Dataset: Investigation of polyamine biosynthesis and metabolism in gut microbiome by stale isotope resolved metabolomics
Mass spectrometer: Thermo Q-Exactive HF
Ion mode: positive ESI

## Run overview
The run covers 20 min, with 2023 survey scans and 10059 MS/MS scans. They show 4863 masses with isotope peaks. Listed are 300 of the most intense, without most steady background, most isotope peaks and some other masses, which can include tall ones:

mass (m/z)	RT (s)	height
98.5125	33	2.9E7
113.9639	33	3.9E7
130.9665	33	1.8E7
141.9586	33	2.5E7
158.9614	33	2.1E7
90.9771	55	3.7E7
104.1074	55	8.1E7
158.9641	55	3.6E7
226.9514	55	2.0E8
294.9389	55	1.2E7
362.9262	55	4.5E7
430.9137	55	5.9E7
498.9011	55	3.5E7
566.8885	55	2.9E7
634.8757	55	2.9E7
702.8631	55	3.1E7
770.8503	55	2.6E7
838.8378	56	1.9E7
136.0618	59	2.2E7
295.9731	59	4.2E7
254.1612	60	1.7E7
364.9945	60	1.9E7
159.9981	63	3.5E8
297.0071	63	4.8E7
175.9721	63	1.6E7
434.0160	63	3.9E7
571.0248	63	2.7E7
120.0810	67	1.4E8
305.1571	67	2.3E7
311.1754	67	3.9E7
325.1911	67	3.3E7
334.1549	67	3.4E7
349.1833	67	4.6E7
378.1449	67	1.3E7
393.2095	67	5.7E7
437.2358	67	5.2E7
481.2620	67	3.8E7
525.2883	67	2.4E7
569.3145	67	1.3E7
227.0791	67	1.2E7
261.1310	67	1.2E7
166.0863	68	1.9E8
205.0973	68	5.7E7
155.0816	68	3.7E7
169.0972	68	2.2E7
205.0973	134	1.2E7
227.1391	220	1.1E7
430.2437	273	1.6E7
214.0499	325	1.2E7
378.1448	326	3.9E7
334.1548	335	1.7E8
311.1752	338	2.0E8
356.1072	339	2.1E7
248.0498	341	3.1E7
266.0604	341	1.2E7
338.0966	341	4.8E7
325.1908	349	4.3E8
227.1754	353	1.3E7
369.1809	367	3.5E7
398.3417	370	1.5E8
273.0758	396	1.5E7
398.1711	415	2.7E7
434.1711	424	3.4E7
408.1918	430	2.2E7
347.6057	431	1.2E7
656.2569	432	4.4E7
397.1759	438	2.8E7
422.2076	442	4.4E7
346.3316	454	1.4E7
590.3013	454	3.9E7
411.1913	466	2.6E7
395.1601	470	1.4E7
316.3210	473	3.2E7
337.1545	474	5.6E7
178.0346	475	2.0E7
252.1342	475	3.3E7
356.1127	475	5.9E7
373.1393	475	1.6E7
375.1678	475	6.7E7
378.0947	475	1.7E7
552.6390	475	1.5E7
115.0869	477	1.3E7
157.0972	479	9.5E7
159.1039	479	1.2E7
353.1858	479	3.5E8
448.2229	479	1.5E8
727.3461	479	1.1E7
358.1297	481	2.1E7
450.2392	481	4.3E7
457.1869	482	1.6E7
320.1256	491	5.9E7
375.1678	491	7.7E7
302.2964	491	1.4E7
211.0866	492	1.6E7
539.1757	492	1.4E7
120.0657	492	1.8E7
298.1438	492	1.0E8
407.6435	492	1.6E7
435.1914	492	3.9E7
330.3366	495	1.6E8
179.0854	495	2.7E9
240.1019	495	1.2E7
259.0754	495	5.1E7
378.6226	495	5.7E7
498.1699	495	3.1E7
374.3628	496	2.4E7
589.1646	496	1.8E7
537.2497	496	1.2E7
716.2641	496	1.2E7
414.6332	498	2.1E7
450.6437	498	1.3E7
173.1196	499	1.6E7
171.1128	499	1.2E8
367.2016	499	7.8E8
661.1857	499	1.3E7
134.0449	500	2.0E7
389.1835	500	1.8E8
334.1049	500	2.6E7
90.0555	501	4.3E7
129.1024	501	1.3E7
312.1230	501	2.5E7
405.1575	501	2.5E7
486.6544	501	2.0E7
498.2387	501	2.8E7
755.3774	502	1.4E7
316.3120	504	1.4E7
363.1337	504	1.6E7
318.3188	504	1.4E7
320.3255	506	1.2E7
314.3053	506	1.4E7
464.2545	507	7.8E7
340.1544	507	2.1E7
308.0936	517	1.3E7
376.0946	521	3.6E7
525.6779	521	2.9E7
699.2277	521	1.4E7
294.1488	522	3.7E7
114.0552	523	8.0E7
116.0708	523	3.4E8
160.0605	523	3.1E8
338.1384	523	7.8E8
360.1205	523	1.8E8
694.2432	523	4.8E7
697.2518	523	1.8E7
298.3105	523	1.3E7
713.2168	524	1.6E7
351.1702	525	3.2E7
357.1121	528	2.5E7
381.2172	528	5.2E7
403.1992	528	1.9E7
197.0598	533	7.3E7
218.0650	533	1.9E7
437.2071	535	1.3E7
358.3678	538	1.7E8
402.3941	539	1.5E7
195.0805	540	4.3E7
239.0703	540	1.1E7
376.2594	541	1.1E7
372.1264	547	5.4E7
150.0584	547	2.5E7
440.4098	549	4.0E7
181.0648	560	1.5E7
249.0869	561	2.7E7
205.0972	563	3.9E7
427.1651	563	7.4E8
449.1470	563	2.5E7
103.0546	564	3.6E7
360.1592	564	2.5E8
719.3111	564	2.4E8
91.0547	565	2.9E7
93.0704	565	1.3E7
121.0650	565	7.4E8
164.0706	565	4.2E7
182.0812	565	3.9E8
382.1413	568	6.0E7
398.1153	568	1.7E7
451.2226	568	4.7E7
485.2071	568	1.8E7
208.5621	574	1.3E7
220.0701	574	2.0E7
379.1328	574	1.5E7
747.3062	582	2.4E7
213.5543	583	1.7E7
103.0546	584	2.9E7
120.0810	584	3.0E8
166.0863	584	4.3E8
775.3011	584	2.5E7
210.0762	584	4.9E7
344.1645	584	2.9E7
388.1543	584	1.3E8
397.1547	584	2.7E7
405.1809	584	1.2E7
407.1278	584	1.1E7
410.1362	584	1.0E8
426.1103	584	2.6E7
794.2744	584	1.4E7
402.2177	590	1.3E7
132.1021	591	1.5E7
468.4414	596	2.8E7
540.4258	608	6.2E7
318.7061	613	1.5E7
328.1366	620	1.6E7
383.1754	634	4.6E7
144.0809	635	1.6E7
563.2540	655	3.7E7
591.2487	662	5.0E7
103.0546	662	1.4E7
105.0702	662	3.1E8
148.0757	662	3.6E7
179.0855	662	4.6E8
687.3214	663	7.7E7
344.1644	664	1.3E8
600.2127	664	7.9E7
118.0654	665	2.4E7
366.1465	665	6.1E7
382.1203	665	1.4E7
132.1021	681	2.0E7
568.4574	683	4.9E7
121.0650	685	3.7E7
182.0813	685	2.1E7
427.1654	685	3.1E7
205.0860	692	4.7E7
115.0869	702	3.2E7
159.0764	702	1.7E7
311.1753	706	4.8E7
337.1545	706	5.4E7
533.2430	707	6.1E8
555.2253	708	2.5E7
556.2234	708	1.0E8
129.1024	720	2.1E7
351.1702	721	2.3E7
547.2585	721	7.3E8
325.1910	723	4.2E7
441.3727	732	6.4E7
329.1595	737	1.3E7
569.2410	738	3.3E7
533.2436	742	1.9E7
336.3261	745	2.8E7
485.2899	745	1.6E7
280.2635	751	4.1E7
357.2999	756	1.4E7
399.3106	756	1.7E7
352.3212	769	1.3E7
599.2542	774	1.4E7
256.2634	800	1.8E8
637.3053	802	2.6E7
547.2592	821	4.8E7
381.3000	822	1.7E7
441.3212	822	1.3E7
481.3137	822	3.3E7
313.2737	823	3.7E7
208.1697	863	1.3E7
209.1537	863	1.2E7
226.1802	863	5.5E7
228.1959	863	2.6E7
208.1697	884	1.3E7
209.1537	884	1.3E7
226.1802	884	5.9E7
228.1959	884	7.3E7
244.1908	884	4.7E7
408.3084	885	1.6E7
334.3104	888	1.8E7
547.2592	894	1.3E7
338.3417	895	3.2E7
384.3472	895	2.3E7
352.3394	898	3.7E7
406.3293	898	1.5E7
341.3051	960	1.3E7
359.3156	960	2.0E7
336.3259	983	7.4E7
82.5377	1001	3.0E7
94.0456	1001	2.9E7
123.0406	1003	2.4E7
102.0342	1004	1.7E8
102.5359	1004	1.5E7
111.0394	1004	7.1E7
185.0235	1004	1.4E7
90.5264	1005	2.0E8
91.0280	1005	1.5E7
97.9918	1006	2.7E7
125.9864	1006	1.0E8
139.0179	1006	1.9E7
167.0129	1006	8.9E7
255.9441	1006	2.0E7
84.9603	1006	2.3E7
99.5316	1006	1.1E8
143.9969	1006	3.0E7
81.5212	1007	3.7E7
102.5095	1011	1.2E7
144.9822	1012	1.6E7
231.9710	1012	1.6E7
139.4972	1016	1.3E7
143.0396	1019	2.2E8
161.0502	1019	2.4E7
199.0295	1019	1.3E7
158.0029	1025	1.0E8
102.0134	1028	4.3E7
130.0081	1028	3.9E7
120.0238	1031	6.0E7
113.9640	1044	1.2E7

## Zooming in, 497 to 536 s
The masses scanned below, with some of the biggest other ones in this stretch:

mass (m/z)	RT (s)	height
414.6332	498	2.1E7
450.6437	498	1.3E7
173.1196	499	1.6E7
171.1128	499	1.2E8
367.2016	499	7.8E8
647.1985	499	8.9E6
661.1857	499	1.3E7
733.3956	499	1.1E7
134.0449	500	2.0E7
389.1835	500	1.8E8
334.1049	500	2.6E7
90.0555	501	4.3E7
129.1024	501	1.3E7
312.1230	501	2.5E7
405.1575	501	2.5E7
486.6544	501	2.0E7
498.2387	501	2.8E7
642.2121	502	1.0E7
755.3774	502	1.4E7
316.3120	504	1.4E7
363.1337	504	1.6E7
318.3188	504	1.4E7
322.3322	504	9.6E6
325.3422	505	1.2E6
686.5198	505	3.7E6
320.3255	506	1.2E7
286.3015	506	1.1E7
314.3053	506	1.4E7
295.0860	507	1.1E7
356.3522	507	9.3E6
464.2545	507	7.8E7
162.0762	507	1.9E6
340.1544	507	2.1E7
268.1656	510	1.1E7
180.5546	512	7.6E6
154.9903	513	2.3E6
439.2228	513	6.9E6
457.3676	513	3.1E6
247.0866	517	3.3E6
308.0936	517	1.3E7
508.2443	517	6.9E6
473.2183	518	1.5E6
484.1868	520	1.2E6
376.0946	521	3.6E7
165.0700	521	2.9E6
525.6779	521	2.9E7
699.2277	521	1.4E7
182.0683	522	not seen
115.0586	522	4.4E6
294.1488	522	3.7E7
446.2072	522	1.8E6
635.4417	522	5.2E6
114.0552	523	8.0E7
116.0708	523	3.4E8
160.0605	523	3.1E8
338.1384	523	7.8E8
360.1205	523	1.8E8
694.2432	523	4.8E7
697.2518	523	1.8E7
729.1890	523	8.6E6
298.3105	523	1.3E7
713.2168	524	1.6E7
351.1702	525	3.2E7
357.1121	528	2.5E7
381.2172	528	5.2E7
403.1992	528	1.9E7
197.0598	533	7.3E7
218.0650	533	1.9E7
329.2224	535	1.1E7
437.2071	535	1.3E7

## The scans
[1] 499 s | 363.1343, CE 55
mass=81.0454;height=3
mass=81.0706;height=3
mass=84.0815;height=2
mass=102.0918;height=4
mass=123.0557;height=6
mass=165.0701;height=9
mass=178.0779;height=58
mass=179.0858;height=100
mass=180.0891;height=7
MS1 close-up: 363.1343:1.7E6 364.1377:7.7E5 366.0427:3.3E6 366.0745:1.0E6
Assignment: Best ion formula, uncertain: C21H19N2O4+.
Possible structures for C21H18N2O4 [M+H]+ (probability): Cn1cc(NC(=O)OCC2c3ccccc3-c3ccccc32)cc1C(=O)O: 49%; not listed: 51%
Peak assignments: 179.0858: C14H11+; 178.0779: C14H10+•; 165.0701: C13H9+; 123.0557: C6H7N2O+

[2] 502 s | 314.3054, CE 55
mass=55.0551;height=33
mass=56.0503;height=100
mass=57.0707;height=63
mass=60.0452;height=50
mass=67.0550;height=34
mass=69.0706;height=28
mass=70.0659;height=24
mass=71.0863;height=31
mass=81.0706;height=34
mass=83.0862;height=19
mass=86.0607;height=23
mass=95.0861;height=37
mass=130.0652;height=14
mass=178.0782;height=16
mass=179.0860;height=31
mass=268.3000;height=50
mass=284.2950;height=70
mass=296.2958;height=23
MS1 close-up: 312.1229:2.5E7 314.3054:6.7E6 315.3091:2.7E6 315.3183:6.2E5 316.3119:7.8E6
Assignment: The ion is C19H40NO2+.
Peak assignments: 296.2958: C19H38NO+ (loss of H2O); 284.2950: C18H38NO+ (loss of CH2O); 268.3000: C18H38N+ (loss of CH2O2); 95.0861: C7H11+; 86.0607: C4H8NO+; 83.0862: C6H11+; 81.0706: C6H9+; 71.0863: C5H11+; 70.0659: C4H8N+; 69.0706: C5H9+; 67.0550: C5H7+; 60.0452: C2H6NO+; 57.0707: C4H9+; 56.0503: C3H6N+; 55.0551: C4H7+

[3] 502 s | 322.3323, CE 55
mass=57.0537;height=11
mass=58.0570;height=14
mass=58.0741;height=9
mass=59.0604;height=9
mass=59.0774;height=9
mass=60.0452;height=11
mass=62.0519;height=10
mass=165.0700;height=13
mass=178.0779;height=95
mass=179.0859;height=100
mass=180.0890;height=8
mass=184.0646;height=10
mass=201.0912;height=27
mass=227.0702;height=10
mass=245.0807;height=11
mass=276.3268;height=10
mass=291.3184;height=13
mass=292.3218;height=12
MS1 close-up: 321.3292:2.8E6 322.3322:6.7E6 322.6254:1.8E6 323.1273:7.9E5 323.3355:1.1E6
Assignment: Mass differences fit CH2O to 292.3218, CH2O2 to 276.3268. Fragments with one fitting formula: 59.0604 C2H7N2+.

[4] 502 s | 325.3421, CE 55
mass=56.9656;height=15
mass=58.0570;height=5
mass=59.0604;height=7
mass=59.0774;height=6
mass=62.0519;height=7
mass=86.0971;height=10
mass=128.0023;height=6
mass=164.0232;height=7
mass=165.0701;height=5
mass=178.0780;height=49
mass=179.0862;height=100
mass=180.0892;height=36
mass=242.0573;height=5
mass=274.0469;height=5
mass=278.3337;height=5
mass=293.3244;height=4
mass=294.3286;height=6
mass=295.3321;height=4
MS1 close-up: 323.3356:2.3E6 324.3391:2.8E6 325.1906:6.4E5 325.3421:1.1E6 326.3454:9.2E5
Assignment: Fragments with one fitting formula: 86.0971 C5H12N+, 59.0604 C2H7N2+.

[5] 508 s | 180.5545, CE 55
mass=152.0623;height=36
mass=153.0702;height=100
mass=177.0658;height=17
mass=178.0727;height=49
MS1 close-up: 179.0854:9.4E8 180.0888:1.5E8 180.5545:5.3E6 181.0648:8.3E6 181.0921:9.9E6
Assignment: Reads as multiply charged ion. This ion alone may not settle the call. The spectrum may be mixed.

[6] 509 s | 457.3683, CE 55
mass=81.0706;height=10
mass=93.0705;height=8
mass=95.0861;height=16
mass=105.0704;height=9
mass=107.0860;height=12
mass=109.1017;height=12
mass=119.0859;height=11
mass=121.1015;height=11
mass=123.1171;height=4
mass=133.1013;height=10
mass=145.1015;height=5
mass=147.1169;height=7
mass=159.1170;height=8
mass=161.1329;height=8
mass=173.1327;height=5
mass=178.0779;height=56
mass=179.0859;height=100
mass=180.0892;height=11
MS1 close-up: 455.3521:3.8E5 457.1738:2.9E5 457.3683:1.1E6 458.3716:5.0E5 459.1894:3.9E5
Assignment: The ion is C30H49O3+.
Peak assignments: 179.0859: C14H11+; 178.0779: C14H10+•; 173.1327: C13H17+; 161.1329: C12H17+; 159.1170: C12H15+; 147.1169: C11H15+; 145.1015: C11H13+; 133.1013: C10H13+; 123.1171: C9H15+; 121.1015: C9H13+; 119.0859: C9H11+; 109.1017: C8H13+; 107.0860: C8H11+; 105.0704: C8H9+; 95.0861: C7H11+; 93.0705: C7H9+; 81.0706: C6H9+

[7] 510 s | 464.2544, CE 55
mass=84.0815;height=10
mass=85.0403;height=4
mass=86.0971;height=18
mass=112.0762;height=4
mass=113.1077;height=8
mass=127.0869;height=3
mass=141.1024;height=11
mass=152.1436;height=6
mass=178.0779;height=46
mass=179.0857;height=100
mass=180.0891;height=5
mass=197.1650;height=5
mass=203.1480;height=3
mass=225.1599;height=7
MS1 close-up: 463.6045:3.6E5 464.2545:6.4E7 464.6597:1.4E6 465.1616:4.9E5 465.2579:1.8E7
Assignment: Best ion formula, uncertain: C27H34N3O4+.
Peak assignments: 225.1599: C12H21N2O2+; 197.1650: C11H21N2O+; 179.0857: C14H11+; 178.0779: C14H10+•; 152.1436: C10H18N+; 141.1024: C7H13N2O+; 113.1077: C6H13N2+; 112.0762: C6H10NO+; 86.0971: C5H12N+; 85.0403: C3H5N2O+; 84.0815: C5H10N+

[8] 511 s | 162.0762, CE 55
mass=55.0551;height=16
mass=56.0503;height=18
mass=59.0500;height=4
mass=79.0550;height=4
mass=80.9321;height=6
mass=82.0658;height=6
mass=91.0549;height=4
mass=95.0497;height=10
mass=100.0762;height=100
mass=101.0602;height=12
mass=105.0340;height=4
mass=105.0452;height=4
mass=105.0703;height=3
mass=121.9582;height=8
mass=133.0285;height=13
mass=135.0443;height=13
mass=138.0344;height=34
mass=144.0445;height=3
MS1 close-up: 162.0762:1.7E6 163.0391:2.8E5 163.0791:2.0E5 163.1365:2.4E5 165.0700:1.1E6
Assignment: Ion C6H12NO4+, likely [M+H]+ of C6H11NO4; structure open.
Possible structures for C6H11NO4 [M+H]+ (probability): 5-(carboxyamino)pentanoic acid, O=C(O)CCCCNC(=O)O: 18%; not listed: 82%
Peak assignments: 101.0602: C5H9O2+ (loss of CH3NO2); 100.0762: C5H10NO+ (loss of CH2O3); 82.0658: C5H8N+ (loss of CH4O4); 59.0500: C3H7O+; 56.0503: C3H6N+; 55.0551: C4H7+

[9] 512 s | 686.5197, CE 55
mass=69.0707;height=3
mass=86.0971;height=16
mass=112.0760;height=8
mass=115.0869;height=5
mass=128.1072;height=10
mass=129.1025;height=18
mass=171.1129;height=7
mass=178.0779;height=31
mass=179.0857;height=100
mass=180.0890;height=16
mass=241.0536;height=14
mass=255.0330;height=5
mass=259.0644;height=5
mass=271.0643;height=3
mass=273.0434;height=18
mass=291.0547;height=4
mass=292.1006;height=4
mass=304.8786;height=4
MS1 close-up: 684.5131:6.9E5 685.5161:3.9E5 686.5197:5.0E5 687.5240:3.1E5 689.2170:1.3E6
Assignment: Fragments with one fitting formula: 171.1129 C8H15N2O2+, 129.1025 C6H13N2O+, 128.1072 C7H14NO+, 115.0869 C5H11N2O+, 112.0760 C6H10NO+, 86.0971 C5H12N+. Often a marker: 86.0971 (leucine or isoleucine immonium); isomers are possible.

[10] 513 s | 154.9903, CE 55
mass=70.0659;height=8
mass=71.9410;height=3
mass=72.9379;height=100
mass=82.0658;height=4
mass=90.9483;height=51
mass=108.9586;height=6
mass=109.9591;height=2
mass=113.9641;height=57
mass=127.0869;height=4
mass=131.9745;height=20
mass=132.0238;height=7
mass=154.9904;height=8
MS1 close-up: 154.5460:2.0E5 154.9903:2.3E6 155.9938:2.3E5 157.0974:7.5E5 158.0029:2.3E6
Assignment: Reads as inorganic or metal-containing ion.

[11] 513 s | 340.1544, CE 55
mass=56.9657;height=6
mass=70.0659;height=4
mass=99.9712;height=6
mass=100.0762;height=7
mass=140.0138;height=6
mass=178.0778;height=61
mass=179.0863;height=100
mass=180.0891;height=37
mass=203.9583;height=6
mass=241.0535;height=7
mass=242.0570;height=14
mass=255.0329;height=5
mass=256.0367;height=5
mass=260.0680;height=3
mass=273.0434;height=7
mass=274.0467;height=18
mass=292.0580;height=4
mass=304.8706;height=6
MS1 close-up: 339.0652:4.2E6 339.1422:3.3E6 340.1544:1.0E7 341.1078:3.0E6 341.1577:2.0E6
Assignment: The ion is C20H22NO4+.
Peak assignments: 179.0863: C14H11+; 178.0778: C14H10+•; 100.0762: C5H10NO+

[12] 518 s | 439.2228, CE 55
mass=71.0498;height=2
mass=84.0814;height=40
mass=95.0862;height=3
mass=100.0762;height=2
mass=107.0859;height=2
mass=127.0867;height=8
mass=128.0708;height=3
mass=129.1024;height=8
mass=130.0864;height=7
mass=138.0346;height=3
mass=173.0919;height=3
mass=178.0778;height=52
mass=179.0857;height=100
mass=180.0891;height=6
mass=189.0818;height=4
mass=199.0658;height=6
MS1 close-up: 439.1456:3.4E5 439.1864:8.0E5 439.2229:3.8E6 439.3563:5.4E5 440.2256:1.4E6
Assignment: Ion C25H31N2O5+, likely [M+H]+ of C25H30N2O5; structure open.
Peak assignments: 179.0857: C14H11+; 178.0778: C14H10+•; 130.0864: C6H12NO2+; 129.1024: C6H13N2O+; 127.0867: C6H11N2O+; 84.0814: C5H10N+

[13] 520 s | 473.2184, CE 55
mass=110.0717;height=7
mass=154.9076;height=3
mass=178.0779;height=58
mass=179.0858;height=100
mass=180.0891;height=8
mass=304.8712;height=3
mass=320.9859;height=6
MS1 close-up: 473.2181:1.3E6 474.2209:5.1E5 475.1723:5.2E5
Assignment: Fragments with one fitting formula: 110.0717 C5H8N3+. Tentative formulas, best first: C27H29N4O4+, score 0.28.

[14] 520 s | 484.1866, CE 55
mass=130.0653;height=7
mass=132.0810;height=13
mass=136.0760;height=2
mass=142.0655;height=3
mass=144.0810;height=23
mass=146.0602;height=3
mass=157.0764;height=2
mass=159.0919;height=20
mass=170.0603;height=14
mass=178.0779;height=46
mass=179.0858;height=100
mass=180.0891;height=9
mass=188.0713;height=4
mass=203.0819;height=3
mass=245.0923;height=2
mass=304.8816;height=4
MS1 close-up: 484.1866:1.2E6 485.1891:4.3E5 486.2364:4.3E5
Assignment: Ion C28H26N3O5+, likely [M+H]+ of C28H25N3O5; structure open. Class: Fluorenes.
Possible structures for C28H25N3O5 [M+H]+ (probability): O=C(O)CNC(=O)C(Cc1c[nH]c2ccccc12)NC(=O)OCC1c2ccccc2-c2ccccc21 (in silico): 16%; not listed: 84%
Peak assignments: 188.0713: C11H10NO2+; 179.0858: C14H11+; 178.0779: C14H10+•; 170.0603: C11H8NO+; 159.0919: C10H11N2+; 144.0810: C10H10N+; 132.0810: C9H10N+; 130.0653: C9H8N+

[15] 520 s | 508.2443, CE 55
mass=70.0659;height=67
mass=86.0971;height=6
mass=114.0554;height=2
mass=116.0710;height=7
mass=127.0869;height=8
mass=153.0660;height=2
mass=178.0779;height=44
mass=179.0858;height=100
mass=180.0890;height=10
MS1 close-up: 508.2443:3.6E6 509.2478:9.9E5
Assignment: [M+H]+ of C28H33N3O6; a weak lead is CC(C)CC(NC(=O)C1CCCN1C(=O)CNC(=O)OCC1c2ccccc2-c2ccccc21)C(=O)O or something close to it. Class: Polypeptides.
Possible structures for C28H33N3O6 [M+H]+ (probability): CC(C)CC(NC(=O)C1CCCN1C(=O)CNC(=O)OCC1c2ccccc2-c2ccccc21)C(=O)O: 18%; CC(C)CC(NC(=O)CNC(=O)OCC1c2ccccc2-c2ccccc21)C(=O)N1CCCC1C(=O)O (in silico): 5%; not listed: 77%
Peak assignments: 179.0858: C14H11+; 178.0779: C14H10+•; 127.0869: C6H11N2O+; 116.0710: C5H10NO2+; 86.0971: C5H12N+; 70.0659: C4H8N+

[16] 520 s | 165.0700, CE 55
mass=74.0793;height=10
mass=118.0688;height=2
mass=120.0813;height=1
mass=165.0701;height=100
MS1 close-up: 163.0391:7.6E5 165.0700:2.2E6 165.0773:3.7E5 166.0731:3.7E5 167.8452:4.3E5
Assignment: Best ion formula, uncertain: C13H9+. May be an in-source fragment.

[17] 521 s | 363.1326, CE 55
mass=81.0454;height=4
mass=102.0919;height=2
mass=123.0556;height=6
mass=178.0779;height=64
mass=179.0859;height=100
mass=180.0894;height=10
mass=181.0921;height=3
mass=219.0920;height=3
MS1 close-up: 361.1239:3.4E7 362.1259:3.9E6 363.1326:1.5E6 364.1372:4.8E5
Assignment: Best ion formula, uncertain: C21H19N2O4+.
Possible structures for C21H18N2O4 [M+H]+ (probability): Cn1cc(NC(=O)OCC2c3ccccc3-c3ccccc32)cc1C(=O)O: 49%; not listed: 51%
Peak assignments: 179.0859: C14H11+; 178.0779: C14H10+•; 123.0556: C6H7N2O+

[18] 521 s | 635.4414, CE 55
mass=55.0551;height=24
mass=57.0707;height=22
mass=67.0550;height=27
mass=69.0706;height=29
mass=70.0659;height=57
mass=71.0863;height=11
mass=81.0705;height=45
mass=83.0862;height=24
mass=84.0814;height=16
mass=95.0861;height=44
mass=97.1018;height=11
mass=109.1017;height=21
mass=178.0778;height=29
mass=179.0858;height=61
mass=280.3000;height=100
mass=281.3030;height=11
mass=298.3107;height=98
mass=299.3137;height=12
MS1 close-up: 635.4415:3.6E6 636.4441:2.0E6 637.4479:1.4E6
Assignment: Fragments with one fitting formula: 109.1017 C8H13+, 97.1018 C7H13+, 95.0861 C7H11+, 84.0814 C5H10N+, 83.0862 C6H11+, 81.0705 C6H9+, 69.0706 C5H9+. Often a marker: 84.0814 (lysine or pipecolate immonium); isomers are possible.

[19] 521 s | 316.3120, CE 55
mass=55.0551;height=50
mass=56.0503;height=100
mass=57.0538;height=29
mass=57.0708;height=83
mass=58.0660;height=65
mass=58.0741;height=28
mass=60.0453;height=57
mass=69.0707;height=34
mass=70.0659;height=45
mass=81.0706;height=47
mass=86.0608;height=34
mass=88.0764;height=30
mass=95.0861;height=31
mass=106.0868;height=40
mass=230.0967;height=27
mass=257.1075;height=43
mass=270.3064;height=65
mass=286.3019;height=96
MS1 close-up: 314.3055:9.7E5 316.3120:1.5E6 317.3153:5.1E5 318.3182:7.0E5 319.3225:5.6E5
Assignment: Mass differences fit CH2O to 286.3019, CH2O2 to 270.3064. Fragments with one fitting formula: 106.0868 C4H12NO2+, 95.0861 C7H11+, 88.0764 C4H10NO+, 86.0608 C4H8NO+, 81.0706 C6H9+.

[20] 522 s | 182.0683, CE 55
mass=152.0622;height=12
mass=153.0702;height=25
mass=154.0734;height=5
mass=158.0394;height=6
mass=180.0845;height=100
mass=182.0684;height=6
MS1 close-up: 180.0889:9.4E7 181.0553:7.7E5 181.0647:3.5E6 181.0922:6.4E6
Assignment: Best ion formula, uncertain: C13H9O+. What was isolated is the M+1 isotope of that ion.

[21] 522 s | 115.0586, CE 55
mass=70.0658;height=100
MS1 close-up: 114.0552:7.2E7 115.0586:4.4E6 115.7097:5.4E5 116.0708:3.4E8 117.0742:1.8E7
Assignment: Ion C5H8NO2+, likely [M+H]+ of C5H7NO2; structure open. What was isolated is the M+1 isotope of that ion.

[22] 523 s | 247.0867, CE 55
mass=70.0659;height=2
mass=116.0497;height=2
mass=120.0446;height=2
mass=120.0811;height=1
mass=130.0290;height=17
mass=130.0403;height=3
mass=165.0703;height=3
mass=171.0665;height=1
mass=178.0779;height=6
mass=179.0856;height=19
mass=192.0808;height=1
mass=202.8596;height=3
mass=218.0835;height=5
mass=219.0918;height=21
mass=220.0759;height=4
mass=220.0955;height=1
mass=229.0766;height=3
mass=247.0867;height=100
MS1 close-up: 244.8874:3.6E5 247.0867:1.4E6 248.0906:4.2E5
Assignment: Ion C16H11N2O+, likely [M+H]+ of C16H10N2O; structure open.
Possible structures for C16H10N2O [M+H]+ (probability): O=C1C(=C2C=Nc3ccccc32)Nc2ccccc21 (in silico): 11%; 2-(1H-indol-2-yl)indol-3-one, O=C1C(c2cc3ccccc3[nH]2)=Nc2ccccc21: 5%; 2-(3-phenyl-1,2-oxazol-5-yl)benzonitrile, N#Cc1ccccc1-c1cc(-c2ccccc2)no1: 4%; not listed: 80%
Peak assignments: 247.0867: precursor; 229.0766: C16H9N2+ (loss of H2O); 220.0759: C15H10NO+ (loss of HCN); 219.0918: C15H11N2+ (loss of CO); 192.0808: C14H10N+ (loss of C2HNO); 179.0856: C14H11+ (loss of C2N2O); 178.0779: C14H10+•; 165.0703: C13H9+ (loss of C3H2N2O); 120.0446: C7H6NO+; 116.0497: C8H6N+

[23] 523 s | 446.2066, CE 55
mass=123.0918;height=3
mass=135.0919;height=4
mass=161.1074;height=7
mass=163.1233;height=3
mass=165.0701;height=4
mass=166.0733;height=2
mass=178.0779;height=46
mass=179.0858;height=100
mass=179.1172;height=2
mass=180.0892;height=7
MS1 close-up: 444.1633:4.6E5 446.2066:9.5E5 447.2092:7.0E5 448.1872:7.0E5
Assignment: Not annotated.

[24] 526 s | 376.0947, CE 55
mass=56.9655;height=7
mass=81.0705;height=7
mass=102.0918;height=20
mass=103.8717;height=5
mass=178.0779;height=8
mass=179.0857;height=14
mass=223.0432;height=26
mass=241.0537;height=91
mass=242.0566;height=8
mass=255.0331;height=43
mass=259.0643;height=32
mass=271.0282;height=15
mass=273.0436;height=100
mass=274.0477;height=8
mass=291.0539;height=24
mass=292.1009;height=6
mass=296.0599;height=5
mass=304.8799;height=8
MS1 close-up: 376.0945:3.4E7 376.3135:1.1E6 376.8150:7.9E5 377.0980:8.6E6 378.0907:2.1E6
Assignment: Ion C20H19KNO4+, likely [M+K]+ of C20H19NO4; structure open. This ion alone may not settle the call.
Peak assignments: 259.0643: C17H9NO2+•; 179.0857: C14H11+; 102.0918: C5H12NO+; 81.0705: C6H9+

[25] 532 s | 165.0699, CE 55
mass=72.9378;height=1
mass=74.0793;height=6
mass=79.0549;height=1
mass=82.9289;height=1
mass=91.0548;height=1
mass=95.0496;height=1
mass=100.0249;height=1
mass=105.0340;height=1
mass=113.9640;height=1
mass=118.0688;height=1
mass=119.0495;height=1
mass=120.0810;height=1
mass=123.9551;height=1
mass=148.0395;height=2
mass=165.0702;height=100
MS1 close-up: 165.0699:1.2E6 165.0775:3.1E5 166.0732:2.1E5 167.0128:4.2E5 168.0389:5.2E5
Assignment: Fragments with one fitting formula: 91.0548 C7H7+. Often a marker: 91.0548 (benzyl or tropylium); isomers are possible.

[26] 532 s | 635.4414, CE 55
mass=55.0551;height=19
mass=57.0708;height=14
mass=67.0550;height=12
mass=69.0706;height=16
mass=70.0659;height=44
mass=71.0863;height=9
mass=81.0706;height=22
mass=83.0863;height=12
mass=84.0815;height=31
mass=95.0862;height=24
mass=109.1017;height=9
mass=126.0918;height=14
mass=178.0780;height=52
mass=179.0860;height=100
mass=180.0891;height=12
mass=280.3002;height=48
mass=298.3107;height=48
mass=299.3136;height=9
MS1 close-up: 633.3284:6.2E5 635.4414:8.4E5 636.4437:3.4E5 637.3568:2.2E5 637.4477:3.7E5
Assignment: Fragments with one fitting formula: 126.0918 C7H12NO+, 109.1017 C8H13+, 95.0862 C7H11+, 84.0815 C5H10N+, 83.0863 C6H11+, 81.0706 C6H9+, 69.0706 C5H9+. Often a marker: 84.0815 (lysine or pipecolate immonium); isomers are possible. Tentative formulas, best first: C39H59N2O5+, score 0.21.

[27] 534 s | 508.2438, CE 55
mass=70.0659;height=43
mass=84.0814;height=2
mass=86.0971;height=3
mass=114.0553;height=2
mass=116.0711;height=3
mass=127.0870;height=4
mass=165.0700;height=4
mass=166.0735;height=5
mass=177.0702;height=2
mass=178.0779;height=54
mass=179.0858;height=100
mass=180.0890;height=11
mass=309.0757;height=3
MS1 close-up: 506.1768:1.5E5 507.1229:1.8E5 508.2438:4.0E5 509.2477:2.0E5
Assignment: [M+H]+ of C28H33N3O6; a weak lead is CC(C)CC(NC(=O)C1CCCN1C(=O)CNC(=O)OCC1c2ccccc2-c2ccccc21)C(=O)O or something close to it. Class: Polypeptides.
Possible structures for C28H33N3O6 [M+H]+ (probability): CC(C)CC(NC(=O)C1CCCN1C(=O)CNC(=O)OCC1c2ccccc2-c2ccccc21)C(=O)O: 18%; CC(C)CC(NC(=O)CNC(=O)OCC1c2ccccc2-c2ccccc21)C(=O)N1CCCC1C(=O)O (in silico): 5%; not listed: 77%
Peak assignments: 179.0858: C14H11+; 178.0779: C14H10+•; 165.0700: C13H9+; 127.0870: C6H11N2O+; 70.0659: C4H8N+

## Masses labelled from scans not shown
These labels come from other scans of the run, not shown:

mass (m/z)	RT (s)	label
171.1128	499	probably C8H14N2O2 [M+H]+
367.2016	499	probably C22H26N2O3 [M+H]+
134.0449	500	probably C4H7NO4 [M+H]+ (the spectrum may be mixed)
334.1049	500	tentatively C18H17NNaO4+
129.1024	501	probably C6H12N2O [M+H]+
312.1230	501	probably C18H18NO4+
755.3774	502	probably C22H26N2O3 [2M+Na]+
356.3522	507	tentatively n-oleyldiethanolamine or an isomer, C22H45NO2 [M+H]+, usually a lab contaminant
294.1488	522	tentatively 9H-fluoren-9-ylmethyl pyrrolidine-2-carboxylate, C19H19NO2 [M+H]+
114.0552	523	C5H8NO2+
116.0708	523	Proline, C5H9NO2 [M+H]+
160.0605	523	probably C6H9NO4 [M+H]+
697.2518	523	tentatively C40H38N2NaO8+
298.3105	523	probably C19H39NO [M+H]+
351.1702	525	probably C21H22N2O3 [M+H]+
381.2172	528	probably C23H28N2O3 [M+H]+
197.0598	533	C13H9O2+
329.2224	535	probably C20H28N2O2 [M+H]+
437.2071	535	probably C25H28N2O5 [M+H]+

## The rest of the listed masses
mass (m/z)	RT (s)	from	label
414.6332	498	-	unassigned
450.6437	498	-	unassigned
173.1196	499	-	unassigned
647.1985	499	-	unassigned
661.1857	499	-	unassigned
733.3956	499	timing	probably [2M+H]+ of the molecule that gives 367.2016 (C22H26N2O3)
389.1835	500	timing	probably [M+Na]+ of the molecule that gives 367.2016 (C22H26N2O3)
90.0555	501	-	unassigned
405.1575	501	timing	probably [M+K]+ of the molecule that gives 367.2016 (C22H26N2O3)
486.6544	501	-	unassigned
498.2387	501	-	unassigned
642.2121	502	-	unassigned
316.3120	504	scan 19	unassigned
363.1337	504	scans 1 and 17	tentatively C21H19N2O4+
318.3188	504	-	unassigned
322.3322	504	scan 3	unassigned
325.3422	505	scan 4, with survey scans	probably an isotope peak of 324.3389
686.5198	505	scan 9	unassigned
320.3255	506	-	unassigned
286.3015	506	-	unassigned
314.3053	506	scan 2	C19H40NO2+
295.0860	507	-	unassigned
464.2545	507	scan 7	tentatively C27H34N3O4+
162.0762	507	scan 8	probably C6H11NO4 [M+H]+
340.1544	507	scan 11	C20H22NO4+
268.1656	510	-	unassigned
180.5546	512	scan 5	probably a multiply charged ion
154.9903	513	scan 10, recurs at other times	probably an inorganic or metal-containing ion (perhaps background, or a peak's tail)
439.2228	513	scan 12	probably C25H30N2O5 [M+H]+
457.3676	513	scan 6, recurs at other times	C30H49O3+ (perhaps background, or a peak's tail)
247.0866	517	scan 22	probably C16H10N2O [M+H]+
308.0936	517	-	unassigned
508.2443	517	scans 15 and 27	tentatively CC(C)CC(NC(=O)C1CCCN1C(=O)CNC(=O)OCC1c2ccccc2-c2ccccc21)C(=O)O or an isomer, C28H33N3O6 [M+H]+
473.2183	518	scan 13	unassigned
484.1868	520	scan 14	probably C28H25N3O5 [M+H]+
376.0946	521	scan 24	probably C20H19NO4 [M+K]+
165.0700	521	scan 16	tentatively C13H9+
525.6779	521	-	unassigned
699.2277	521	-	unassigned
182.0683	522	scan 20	perhaps an isotope peak of C13H9O+ (not in the survey scan, so doubtful)
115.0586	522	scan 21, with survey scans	probably an isotope peak of 114.0552
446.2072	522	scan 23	unassigned
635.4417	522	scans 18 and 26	unassigned
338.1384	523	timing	probably [M+H]+ of the molecule that gives 376.0946 (C20H19NO4)
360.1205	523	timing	probably [M+Na]+ of the molecule that gives 376.0946 (C20H19NO4)
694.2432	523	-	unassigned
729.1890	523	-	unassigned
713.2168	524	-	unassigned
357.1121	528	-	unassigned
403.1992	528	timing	probably [M+Na]+ of the molecule that gives 381.2172 (C23H28N2O3)
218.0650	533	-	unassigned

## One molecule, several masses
- At 499 s, 4 masses probably come from one molecule, C22H26N2O3: 367.2016 [M+H]+, 389.1835 [M+Na]+, 405.1575 [M+K]+ and 733.3956 [2M+H]+.
- At 521 s, 3 masses probably come from one molecule, C20H19NO4: 376.0946 [M+K]+, 338.1384 [M+H]+ and 360.1205 [M+Na]+.
- At 528 s, 2 masses probably come from one molecule, C23H28N2O3: 381.2172 [M+H]+ and 403.1992 [M+Na]+.